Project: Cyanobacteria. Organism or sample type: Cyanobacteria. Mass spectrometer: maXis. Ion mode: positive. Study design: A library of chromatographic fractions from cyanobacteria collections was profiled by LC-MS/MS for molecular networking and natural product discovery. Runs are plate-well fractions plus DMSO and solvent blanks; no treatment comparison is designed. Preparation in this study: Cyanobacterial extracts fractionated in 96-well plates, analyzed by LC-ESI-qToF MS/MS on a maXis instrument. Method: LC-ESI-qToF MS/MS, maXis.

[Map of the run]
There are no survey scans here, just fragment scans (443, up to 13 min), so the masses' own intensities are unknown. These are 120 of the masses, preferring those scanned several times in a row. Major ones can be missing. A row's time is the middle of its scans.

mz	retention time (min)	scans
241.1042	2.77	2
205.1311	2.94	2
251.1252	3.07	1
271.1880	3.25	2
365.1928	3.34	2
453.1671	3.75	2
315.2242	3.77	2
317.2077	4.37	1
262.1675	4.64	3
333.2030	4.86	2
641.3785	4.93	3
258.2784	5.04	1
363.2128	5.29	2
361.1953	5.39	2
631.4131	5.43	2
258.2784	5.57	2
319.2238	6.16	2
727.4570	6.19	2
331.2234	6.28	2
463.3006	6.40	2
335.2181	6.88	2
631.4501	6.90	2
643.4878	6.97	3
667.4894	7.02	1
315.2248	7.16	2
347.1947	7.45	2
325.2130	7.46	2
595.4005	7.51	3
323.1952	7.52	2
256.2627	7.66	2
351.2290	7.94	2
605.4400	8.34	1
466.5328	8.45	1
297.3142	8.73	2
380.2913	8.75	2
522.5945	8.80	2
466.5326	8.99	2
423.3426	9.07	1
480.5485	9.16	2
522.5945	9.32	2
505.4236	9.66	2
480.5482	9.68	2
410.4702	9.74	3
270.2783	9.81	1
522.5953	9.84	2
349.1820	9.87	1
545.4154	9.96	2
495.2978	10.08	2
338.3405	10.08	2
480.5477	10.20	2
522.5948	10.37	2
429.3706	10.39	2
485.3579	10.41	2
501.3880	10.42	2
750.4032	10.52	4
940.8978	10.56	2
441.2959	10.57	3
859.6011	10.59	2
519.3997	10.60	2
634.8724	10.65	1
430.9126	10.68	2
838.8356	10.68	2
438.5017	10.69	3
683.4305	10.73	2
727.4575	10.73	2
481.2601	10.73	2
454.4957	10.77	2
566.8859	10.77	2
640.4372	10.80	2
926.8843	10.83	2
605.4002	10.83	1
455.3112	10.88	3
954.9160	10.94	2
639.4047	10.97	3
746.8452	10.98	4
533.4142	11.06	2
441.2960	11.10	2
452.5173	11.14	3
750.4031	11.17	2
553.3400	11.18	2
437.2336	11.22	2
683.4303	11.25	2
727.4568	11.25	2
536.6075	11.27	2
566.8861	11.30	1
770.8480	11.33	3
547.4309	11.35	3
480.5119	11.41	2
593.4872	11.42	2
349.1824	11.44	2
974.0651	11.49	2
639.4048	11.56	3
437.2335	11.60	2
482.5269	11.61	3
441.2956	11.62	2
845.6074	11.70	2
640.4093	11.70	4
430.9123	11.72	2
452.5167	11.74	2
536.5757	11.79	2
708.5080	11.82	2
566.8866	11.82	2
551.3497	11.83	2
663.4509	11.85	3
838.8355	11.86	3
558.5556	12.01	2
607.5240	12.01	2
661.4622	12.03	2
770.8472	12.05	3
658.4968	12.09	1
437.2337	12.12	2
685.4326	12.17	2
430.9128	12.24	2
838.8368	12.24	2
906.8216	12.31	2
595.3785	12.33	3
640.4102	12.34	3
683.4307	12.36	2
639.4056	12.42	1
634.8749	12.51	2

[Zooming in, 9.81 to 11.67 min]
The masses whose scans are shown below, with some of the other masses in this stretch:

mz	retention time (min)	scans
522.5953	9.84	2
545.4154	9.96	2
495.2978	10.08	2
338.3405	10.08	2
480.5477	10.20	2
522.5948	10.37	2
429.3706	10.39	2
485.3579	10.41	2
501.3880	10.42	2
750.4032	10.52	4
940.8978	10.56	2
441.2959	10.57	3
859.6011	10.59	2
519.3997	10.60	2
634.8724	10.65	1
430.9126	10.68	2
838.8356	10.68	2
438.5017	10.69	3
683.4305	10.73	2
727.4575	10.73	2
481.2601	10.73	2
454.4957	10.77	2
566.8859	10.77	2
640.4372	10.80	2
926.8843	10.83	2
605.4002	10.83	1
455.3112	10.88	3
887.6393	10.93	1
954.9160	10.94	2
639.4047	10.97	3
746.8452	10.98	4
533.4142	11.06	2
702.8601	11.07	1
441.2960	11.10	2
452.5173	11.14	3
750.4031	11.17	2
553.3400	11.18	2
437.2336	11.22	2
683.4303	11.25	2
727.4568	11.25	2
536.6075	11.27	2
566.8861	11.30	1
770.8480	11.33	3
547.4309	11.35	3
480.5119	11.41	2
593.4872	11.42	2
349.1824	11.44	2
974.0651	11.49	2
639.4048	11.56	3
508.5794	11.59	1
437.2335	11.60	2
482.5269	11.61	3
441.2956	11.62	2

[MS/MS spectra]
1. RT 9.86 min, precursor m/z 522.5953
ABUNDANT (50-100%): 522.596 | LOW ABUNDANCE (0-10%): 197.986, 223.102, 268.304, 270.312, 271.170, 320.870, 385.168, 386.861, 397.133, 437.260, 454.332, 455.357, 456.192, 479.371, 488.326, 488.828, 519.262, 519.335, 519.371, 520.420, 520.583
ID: Best ion formula, uncertain: C36H76N+. This scan alone may not settle the call.

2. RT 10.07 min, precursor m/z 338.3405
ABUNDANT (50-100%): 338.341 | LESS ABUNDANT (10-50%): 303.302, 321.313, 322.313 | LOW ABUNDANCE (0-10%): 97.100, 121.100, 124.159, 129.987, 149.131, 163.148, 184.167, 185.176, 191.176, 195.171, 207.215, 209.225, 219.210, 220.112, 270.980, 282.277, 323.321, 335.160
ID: Probably FA 22:1 amide, C22H43NO, as [M+H]+.
Peak assignments:
m/z 97.100 C7H13+
m/z 121.100 C9H13+
m/z 149.131 C11H17+
m/z 163.148 C12H19+
m/z 184.167 C11H22NO+
m/z 209.225 C15H29+
m/z 282.277 C18H36NO+ (loss of C4H8)
m/z 303.302 C22H39+ (loss of H2O + NH3)
m/z 321.313 C22H41O+ (loss of NH3)
m/z 322.313 C21H40NO+ (loss of CH4)
m/z 338.341 C22H44NO+ (precursor)

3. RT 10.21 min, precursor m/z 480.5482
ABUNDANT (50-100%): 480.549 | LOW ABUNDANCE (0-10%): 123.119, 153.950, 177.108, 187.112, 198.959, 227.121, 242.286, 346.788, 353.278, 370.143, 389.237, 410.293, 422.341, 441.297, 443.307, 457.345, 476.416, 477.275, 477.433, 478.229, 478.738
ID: Best ion formula, uncertain: C33H70N+. This scan alone may not settle the call.

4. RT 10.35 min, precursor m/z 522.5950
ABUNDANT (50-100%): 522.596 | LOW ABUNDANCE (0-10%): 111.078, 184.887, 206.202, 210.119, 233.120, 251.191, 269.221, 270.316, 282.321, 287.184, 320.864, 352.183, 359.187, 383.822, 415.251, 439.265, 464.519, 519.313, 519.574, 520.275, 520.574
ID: Best ion formula, uncertain: C36H76N+. This scan alone may not settle the call.

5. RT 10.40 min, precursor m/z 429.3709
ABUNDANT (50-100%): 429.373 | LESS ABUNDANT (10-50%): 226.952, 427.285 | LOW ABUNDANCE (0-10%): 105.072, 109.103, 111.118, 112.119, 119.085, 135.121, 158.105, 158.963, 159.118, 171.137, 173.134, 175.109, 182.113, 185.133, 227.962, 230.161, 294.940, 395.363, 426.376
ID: Best ion formula, uncertain: C29H49O2+. This scan alone may not settle the call.

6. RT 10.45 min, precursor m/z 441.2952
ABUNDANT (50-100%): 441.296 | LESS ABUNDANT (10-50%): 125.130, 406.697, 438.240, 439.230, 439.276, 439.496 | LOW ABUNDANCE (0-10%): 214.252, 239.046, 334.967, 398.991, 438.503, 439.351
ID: Best ion formula, uncertain: C26H42NaO4+. This scan alone may not settle the call.

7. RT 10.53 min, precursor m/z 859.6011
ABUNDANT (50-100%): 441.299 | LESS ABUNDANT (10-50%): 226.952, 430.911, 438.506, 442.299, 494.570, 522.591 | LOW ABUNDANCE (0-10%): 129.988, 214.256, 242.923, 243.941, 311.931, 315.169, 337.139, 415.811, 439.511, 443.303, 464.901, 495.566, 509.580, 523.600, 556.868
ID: Ion formula C52H84NaO8+; adduct and structure open. This scan alone may not settle the call.
Peak assignments:
m/z 315.169 C21H24NaO+
m/z 337.139 C19H22NaO4+

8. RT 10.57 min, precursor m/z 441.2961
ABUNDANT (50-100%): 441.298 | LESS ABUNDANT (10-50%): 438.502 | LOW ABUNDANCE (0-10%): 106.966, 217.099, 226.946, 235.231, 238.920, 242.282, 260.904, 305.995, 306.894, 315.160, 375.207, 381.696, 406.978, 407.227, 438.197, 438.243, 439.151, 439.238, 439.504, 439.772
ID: Best ion formula, uncertain: C26H42NaO4+. This scan alone may not settle the call.

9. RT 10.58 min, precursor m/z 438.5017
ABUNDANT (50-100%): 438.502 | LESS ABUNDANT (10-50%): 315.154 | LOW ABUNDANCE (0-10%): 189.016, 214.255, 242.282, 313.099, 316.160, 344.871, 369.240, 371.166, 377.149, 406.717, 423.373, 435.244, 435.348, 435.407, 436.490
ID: Best ion formula, uncertain: C30H64N+. This scan alone may not settle the call.

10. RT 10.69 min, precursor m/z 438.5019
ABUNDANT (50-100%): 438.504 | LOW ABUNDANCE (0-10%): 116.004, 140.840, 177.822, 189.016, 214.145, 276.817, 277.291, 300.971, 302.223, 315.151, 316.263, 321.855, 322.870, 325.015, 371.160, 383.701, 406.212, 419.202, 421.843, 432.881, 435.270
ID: Best ion formula, uncertain: C30H64N+. This scan alone may not settle the call.

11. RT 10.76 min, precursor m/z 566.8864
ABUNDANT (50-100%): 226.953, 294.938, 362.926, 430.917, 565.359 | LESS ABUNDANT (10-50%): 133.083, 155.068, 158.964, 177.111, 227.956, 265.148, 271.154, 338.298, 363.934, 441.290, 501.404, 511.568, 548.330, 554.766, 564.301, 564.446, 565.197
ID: Likely salt cluster ion. This scan alone may not settle the call.

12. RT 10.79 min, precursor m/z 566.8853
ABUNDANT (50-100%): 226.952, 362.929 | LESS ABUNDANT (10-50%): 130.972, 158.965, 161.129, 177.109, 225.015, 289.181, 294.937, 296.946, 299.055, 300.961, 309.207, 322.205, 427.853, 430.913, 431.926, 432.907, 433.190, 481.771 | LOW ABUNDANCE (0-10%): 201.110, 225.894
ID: Likely salt cluster ion. This scan alone may not settle the call.

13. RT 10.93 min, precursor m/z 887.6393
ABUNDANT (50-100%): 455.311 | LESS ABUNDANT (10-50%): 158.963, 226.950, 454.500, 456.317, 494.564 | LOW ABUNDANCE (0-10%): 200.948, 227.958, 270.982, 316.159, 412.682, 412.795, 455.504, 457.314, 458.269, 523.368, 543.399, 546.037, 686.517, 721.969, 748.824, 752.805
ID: Best ion formula, uncertain: C54H88NaO8+. This scan alone may not settle the call.
Peak assignments:
m/z 523.368 C30H51O7+

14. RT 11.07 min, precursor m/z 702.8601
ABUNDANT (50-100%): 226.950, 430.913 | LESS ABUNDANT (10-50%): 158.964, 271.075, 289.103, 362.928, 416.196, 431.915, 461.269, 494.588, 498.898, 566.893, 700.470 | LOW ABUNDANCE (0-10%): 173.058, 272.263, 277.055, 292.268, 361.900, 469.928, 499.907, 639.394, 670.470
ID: Likely salt cluster ion. This scan alone may not settle the call.

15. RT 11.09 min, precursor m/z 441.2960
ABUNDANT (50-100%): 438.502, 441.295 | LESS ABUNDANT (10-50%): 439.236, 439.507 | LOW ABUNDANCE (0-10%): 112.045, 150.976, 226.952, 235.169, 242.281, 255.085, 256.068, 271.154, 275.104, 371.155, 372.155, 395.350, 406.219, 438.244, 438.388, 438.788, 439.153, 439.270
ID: Best ion formula, uncertain: C26H42NaO4+. This scan alone may not settle the call. Some main peaks are unassigned, so the spectrum may be mixed.

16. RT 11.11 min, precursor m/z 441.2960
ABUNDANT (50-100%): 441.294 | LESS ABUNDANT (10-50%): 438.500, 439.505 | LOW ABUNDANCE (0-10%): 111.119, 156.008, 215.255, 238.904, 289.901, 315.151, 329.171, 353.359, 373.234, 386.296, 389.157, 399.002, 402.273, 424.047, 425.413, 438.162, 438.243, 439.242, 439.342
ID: Best ion formula, uncertain: C26H42NaO4+. This scan alone may not settle the call.

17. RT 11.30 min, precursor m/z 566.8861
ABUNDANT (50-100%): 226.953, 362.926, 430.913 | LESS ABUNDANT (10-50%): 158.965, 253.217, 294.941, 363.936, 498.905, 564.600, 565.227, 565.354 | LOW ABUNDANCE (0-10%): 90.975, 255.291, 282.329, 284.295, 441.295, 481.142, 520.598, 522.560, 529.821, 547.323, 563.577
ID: Likely salt cluster ion. This scan alone may not settle the call.

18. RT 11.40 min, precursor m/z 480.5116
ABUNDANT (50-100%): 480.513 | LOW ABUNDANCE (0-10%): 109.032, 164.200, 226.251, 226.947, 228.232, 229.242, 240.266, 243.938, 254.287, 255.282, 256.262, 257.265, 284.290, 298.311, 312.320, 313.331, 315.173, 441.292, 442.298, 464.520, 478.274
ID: Best ion formula, uncertain: C32H66NO+. This scan alone may not settle the call.

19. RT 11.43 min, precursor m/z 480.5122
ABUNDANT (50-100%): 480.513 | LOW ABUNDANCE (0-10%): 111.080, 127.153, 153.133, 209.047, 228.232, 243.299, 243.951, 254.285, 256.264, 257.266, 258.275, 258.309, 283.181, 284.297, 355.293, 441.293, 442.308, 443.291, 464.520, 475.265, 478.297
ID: Best ion formula, uncertain: C32H66NO+. This scan alone may not settle the call.

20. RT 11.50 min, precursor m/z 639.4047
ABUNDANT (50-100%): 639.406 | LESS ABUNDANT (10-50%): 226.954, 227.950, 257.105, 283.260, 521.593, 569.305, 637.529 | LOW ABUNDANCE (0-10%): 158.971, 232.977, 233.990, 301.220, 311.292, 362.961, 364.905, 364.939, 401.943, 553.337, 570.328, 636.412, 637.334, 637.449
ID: Best ion formula, uncertain: C33H60NaO10+. This scan alone may not settle the call.

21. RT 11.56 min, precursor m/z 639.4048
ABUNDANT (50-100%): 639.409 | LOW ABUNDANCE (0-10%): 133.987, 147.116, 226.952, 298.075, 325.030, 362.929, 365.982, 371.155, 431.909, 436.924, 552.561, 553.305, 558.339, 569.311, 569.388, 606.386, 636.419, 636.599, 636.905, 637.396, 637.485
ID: Best ion formula, uncertain: C33H60NaO10+. This scan alone may not settle the call.

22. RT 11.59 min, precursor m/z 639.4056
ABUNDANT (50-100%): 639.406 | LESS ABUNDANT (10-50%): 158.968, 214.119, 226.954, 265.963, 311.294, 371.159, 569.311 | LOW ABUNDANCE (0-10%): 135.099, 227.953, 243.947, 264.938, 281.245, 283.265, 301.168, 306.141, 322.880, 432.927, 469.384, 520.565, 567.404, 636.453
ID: Best ion formula, uncertain: C33H60NaO10+. This scan alone may not settle the call.

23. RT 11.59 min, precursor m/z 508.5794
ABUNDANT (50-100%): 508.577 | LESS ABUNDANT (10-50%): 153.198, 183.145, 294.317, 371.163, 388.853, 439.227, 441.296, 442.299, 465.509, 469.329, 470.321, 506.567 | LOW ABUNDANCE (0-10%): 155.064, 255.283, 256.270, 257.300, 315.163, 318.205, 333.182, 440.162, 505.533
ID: Best ion formula, uncertain: C35H74N+. This scan alone may not settle the call.

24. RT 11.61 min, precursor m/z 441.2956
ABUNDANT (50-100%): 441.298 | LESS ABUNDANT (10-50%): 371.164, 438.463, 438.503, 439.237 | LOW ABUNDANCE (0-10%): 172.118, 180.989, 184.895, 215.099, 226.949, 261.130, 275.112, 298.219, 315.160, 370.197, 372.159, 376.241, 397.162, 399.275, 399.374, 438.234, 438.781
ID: Best ion formula, uncertain: C26H42NaO4+. This scan alone may not settle the call.

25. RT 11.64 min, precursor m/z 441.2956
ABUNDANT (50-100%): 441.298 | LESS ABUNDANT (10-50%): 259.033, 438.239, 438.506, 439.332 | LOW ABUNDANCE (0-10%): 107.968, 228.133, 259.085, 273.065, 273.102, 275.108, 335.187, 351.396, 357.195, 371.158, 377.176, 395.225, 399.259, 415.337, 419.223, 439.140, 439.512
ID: Best ion formula, uncertain: C26H42NaO4+. This scan alone may not settle the call.

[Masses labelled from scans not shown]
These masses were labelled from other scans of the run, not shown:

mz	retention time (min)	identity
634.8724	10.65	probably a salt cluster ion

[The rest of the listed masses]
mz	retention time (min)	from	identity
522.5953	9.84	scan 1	tentatively C36H76N+
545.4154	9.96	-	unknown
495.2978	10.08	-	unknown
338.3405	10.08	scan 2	likely FA 22:1 amide, C22H43NO [M+H]+, usually a lab contaminant
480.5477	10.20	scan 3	tentatively C33H70N+
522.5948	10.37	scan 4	tentatively C36H76N+
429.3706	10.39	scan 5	tentatively C29H49O2+
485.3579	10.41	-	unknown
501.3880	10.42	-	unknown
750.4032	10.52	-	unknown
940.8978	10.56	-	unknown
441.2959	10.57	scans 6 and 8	tentatively C26H42NaO4+
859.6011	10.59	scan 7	probably C52H84NaO8+
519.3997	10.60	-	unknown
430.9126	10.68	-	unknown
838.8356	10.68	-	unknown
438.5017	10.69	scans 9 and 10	tentatively C30H64N+
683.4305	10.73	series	probably an ethoxylated polymer, in a series with steps of C2H4O
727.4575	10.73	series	probably an ethoxylated polymer, in a series with steps of C2H4O
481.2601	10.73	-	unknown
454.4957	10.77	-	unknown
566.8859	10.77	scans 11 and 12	probably a salt cluster ion
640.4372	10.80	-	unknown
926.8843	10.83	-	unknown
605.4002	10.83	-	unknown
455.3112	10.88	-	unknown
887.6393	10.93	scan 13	tentatively C54H88NaO8+
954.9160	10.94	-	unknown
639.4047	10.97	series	probably an ethoxylated polymer, in a series with steps of C2H4O
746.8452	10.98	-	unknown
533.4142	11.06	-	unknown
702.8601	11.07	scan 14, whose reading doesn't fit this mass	unknown
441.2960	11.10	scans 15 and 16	tentatively C26H42NaO4+ (the spectrum may be mixed)
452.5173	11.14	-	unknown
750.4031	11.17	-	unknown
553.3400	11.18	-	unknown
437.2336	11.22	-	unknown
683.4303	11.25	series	probably an ethoxylated polymer, in a series with steps of C2H4O
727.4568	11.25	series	probably an ethoxylated polymer, in a series with steps of C2H4O
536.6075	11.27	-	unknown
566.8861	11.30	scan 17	probably a salt cluster ion
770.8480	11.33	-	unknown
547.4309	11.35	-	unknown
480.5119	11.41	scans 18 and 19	tentatively C32H66NO+
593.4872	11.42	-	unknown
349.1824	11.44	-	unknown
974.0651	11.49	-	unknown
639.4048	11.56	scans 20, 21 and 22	tentatively C33H60NaO10+, in a PEG-type series, so probably a contaminant
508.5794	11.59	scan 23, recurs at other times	tentatively C35H74N+ (perhaps background, or a peak's tail)
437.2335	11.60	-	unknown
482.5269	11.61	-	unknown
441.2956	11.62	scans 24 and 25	tentatively C26H42NaO4+